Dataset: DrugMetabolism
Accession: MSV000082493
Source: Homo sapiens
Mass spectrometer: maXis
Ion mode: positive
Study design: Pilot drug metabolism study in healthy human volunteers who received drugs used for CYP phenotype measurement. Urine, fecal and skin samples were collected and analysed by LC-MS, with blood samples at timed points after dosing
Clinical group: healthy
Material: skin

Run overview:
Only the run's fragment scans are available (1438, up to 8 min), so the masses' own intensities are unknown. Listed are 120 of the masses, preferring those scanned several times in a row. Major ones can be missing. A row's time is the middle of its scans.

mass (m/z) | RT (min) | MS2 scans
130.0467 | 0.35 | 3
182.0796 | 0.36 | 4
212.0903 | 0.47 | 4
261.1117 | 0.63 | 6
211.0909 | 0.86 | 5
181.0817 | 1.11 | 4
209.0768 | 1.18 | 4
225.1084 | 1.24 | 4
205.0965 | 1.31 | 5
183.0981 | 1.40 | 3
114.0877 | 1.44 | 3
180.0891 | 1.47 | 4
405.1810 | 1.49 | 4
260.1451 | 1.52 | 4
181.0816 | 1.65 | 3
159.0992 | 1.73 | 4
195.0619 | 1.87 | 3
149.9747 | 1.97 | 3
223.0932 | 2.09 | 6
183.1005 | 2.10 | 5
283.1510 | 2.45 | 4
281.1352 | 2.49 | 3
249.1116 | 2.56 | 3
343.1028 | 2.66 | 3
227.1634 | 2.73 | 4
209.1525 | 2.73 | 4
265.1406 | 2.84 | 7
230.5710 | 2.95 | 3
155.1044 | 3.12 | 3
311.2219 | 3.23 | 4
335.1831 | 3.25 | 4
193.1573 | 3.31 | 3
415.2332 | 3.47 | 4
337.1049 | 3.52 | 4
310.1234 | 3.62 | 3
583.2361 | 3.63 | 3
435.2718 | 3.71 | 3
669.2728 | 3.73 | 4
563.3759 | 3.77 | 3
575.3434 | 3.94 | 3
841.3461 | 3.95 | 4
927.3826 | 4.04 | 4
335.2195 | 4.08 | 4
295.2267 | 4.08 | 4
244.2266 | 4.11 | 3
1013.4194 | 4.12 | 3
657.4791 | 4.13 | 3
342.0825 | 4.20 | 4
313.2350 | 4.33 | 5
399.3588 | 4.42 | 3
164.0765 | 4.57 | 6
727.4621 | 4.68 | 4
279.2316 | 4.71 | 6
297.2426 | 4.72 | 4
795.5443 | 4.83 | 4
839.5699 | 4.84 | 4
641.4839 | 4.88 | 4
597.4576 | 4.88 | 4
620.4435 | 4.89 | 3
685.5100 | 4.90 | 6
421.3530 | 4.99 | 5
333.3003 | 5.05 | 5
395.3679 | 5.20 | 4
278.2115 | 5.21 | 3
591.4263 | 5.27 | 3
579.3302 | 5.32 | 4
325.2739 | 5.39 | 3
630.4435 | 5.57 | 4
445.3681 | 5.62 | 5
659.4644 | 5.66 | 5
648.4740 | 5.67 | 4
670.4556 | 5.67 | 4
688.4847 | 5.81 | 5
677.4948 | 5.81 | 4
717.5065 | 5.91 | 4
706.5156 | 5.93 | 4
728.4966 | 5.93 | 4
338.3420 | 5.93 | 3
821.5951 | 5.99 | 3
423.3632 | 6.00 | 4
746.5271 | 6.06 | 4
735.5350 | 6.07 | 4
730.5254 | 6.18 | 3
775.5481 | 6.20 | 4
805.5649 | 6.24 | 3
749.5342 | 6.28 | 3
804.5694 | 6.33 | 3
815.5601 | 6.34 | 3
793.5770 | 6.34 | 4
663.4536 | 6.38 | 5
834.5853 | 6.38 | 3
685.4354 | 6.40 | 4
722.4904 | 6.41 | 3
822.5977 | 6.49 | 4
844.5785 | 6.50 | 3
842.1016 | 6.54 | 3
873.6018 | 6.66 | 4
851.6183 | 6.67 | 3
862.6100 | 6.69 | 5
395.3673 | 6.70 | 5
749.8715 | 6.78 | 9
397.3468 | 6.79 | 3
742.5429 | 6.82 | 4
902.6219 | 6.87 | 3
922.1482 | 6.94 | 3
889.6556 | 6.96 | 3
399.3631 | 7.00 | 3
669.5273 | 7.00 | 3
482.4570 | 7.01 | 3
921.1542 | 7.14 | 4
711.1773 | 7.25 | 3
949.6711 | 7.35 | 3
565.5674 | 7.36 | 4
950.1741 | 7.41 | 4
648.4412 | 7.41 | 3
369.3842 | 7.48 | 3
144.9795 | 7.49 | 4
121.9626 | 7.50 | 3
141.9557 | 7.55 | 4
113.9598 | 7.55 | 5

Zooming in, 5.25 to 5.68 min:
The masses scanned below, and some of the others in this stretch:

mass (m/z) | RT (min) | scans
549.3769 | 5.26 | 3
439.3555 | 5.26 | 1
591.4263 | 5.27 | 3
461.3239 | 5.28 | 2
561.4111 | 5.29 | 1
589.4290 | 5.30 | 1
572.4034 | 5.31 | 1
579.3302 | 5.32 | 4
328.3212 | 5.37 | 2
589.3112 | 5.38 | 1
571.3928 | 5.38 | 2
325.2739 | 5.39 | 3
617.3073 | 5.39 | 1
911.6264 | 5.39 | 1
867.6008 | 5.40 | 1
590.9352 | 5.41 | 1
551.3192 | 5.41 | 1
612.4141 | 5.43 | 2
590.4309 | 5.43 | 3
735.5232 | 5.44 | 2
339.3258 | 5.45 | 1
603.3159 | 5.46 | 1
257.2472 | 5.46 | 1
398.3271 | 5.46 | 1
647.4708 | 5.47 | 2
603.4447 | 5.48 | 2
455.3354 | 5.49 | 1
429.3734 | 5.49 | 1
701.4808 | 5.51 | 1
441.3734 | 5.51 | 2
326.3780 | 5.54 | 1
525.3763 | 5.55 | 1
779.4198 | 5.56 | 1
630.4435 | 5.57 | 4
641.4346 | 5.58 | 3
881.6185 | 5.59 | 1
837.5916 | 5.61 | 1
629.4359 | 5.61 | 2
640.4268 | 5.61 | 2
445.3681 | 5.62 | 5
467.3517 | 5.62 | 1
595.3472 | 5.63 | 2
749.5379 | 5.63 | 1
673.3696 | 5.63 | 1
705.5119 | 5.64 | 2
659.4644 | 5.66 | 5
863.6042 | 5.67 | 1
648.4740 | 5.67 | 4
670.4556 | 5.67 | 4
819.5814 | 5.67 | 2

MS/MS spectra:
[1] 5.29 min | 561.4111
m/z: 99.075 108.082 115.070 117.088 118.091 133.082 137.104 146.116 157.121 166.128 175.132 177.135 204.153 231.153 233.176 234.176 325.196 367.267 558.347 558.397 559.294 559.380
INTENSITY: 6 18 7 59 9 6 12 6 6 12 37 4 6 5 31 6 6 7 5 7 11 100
Best ion formula, uncertain: C34H57O6+. A better scan would help confirm this. Much of the strong signal is not assigned to this ion.

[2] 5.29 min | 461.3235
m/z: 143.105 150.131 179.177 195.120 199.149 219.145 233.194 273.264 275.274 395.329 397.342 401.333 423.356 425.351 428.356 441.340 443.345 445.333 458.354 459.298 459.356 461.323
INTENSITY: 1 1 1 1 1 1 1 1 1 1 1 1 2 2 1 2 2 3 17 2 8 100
Best ion formula, uncertain: C28H45O5+. A better scan would help confirm this.

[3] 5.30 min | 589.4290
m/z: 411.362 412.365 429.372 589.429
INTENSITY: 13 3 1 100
Best ion formula, uncertain: C30H62NaO9+. Another ion of the same compound would help confirm this. Confidence 0.70.

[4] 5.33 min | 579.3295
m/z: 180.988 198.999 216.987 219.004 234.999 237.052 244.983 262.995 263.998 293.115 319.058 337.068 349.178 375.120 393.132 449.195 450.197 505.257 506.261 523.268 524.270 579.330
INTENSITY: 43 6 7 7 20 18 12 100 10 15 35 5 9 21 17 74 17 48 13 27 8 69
Precursor loses C4H8 to 523.268. Assigned product ions: 523.268 C24H44O10P+, 505.257 C24H42O9P+, 449.195 C20H34O9P+, 393.132 C16H26O9P+, 244.983 C8H6O7P+, 180.988 C4H6O6P+. Best ion formula, uncertain: C28H52O10P+. Confidence 0.67.

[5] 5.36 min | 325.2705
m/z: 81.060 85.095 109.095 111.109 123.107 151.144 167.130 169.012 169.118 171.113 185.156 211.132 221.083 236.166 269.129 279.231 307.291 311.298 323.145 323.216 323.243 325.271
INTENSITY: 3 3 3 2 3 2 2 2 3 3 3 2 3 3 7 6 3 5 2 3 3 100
Best ion formula, uncertain: C20H37O3+. A better scan would help confirm this.

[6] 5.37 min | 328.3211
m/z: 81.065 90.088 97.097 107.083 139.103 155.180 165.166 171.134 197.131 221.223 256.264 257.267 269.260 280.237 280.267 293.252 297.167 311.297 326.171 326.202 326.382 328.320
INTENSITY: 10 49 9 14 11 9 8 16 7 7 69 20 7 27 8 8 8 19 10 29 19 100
Peaks explained: 256.264 C16H34NO+, 155.180 C11H23+. Ion formula C20H42NO2+; adduct and structure open.

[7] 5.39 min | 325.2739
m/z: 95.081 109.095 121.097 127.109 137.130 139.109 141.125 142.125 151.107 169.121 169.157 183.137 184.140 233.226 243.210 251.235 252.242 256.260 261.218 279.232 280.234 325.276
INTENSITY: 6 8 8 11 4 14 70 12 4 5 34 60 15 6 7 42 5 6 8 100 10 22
Precursor loses C2H6O to 279.232. Peaks explained: 279.232 C18H31O2+, 251.235 C17H31O+, 183.137 C11H19O2+, 141.125 C9H17O+. A weak lead: FA 18:2;O ethyl ester, C20H36O3, [M+H]+. Confidence 0.51.

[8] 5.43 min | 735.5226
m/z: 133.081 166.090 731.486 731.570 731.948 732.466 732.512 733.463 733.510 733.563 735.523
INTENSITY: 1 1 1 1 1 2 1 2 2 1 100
Best ion formula, uncertain: C37H76NaO12+. Another ion of the same compound would help confirm this.

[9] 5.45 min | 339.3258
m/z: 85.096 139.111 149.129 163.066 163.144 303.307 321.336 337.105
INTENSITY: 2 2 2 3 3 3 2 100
Ion formula C22H43O2+; adduct and structure open. A better scan would help confirm this. Much of the strong signal is not assigned to this ion.

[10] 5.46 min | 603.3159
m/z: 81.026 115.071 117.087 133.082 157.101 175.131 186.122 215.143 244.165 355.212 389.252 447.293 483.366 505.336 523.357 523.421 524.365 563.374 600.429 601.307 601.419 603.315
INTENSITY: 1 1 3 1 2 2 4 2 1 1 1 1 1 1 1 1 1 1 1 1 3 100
Precursor loses H3PO4 to 505.336. Best ion formula, uncertain: C28H51NaO10P+. The selected precursor is its M+2 isotope peak.

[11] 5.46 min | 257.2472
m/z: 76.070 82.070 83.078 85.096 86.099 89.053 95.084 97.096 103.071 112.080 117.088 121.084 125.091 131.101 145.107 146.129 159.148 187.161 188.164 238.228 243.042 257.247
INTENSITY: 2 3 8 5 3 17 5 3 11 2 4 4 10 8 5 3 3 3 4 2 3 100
Best ion formula, uncertain: C16H33O2+.

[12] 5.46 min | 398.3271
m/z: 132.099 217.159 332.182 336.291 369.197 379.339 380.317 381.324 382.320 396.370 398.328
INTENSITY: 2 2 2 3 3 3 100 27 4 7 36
Precursor loses H2O to 380.317. Best ion formula, uncertain: C23H44NO4+. A better scan would help confirm this. Confidence 0.80.

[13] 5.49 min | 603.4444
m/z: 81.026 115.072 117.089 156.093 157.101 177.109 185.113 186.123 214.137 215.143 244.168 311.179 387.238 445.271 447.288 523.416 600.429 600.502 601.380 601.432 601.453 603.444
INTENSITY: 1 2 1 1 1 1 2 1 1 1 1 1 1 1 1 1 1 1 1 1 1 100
Ion formula C31H64NaO9+; adduct and structure open. Another ion of the same compound would help confirm this.

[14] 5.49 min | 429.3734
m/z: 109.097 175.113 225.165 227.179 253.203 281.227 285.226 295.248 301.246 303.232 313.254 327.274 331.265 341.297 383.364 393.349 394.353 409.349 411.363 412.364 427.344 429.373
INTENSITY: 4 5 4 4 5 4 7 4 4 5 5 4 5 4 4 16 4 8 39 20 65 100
Precursor loses H2O to 411.363, 2 H2O to 393.349. Peaks explained: 411.363 C29H47O+, 393.349 C29H45+. Ion formula C29H49O2+; adduct and structure open.

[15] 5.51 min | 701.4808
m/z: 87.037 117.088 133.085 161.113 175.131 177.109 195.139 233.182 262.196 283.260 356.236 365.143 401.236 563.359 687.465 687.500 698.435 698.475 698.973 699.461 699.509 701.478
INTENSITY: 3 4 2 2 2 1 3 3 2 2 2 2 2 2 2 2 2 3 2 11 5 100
Best ion formula, uncertain: C36H70NaO11+. A better scan would help confirm this.

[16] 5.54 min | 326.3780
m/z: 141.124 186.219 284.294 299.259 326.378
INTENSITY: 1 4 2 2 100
Likely Didecyl-dimethylammonium, CCCCCCCCCC[N+](C)(C)CCCCCCCCCC or a close isomer (C22H48N, [M]+).

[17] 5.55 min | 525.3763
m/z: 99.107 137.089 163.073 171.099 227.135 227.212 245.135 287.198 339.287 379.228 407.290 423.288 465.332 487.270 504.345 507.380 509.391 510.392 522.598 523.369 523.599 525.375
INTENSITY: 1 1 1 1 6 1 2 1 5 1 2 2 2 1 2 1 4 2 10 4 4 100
Best ion formula, uncertain: C28H54NaO7+. A better scan would help confirm this.

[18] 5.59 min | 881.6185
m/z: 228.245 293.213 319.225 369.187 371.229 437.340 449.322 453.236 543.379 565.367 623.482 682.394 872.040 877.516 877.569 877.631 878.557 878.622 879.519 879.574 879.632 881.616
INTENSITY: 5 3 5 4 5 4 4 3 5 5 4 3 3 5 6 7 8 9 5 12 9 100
Best ion formula, uncertain: C44H90NaO15+. Another ion of the same compound would help confirm this.

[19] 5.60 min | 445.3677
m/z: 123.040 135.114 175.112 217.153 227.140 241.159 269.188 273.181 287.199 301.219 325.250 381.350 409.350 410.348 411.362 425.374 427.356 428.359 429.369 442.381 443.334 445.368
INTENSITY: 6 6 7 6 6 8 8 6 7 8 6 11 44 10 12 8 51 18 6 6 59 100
Precursor loses H2O to 427.356, CH2O2 + H2O to 381.350. Peaks explained: 427.356 C29H47O2+, 381.350 C28H45+, 287.199 C19H27O2+, 273.181 C18H25O2+, 241.159 C17H21O+, 175.112 C12H15O+. Best ion formula, uncertain: C29H49O3+.

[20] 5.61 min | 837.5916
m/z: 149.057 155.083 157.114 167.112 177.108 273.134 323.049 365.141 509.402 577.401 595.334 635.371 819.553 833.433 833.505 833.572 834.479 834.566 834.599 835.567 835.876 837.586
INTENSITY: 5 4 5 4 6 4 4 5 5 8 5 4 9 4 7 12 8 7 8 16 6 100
Best ion formula, uncertain: C42H86NaO14+. Another ion of the same compound would help confirm this.

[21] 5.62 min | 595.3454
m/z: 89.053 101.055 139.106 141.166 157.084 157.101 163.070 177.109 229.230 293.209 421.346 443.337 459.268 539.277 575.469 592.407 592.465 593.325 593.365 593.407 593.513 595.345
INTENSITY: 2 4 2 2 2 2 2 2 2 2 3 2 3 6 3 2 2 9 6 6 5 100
Precursor loses C4H8 to 539.277. Best ion formula, uncertain: C30H52NaO10+. Another ion of the same compound would help confirm this.

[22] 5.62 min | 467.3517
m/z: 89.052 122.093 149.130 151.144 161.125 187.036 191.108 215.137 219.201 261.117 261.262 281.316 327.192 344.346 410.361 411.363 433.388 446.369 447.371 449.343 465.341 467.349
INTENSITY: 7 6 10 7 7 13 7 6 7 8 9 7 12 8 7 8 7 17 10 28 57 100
Precursor loses H2O to 449.343. Best ion formula, uncertain: C29H48NaO3+. Another ion of the same compound would help confirm this.

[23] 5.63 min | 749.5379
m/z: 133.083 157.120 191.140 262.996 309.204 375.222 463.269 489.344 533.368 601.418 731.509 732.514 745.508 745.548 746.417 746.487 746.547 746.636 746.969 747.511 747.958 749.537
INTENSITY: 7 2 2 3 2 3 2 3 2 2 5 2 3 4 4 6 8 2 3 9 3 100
Best ion formula, uncertain: C38H78NaO12+. Another ion of the same compound would help confirm this.

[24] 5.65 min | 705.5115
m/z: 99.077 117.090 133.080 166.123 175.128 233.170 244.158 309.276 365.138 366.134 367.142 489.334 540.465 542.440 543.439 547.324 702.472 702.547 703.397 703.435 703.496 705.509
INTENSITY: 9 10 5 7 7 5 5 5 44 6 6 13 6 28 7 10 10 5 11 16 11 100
Best ion formula, uncertain: C36H74NaO11+. Another ion of the same compound would help confirm this.

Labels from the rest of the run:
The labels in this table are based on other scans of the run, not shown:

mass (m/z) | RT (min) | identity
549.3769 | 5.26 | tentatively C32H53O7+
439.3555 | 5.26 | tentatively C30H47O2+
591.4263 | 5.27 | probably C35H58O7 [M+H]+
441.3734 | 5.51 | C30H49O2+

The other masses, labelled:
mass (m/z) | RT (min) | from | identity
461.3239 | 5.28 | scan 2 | tentatively C28H45O5+
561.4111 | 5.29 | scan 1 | tentatively C34H57O6+ (the spectrum may be mixed)
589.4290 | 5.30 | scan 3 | tentatively C30H62NaO9+
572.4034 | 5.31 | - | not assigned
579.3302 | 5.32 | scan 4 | tentatively C28H52O10P+
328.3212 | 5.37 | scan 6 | probably C20H42NO2+
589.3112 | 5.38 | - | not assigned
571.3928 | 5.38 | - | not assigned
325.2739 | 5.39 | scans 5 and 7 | tentatively FA 18:2;O ethyl ester, C20H36O3 [M+H]+
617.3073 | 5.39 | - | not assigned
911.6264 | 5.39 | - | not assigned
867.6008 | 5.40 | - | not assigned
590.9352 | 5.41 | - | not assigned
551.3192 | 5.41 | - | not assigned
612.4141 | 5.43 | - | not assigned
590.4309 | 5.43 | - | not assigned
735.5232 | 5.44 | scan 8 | tentatively C37H76NaO12+
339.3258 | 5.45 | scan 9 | probably C22H43O2+ (the spectrum may be mixed)
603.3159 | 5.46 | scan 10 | perhaps an isotope peak of C28H51NaO10P+
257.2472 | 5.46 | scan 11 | tentatively C16H33O2+
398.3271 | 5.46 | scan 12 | tentatively C23H44NO4+
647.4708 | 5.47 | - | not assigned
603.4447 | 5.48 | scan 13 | probably C31H64NaO9+
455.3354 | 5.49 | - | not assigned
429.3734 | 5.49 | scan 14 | probably C29H49O2+
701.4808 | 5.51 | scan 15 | tentatively C36H70NaO11+
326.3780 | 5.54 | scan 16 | likely Didecyl-dimethylammonium or an isomer, C22H48N [M]+, usually a lab contaminant
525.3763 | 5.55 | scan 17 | tentatively C28H54NaO7+
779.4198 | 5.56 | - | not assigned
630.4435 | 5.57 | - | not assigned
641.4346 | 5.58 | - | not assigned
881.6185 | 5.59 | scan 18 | tentatively C44H90NaO15+
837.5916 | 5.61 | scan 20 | tentatively C42H86NaO14+
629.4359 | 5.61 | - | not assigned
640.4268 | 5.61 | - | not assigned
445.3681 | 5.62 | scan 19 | tentatively C29H49O3+
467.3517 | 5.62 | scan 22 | tentatively C29H48NaO3+
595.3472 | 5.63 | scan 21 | tentatively C30H52NaO10+
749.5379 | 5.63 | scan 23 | tentatively C38H78NaO12+
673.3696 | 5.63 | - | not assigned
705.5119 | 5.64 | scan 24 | tentatively C36H74NaO11+
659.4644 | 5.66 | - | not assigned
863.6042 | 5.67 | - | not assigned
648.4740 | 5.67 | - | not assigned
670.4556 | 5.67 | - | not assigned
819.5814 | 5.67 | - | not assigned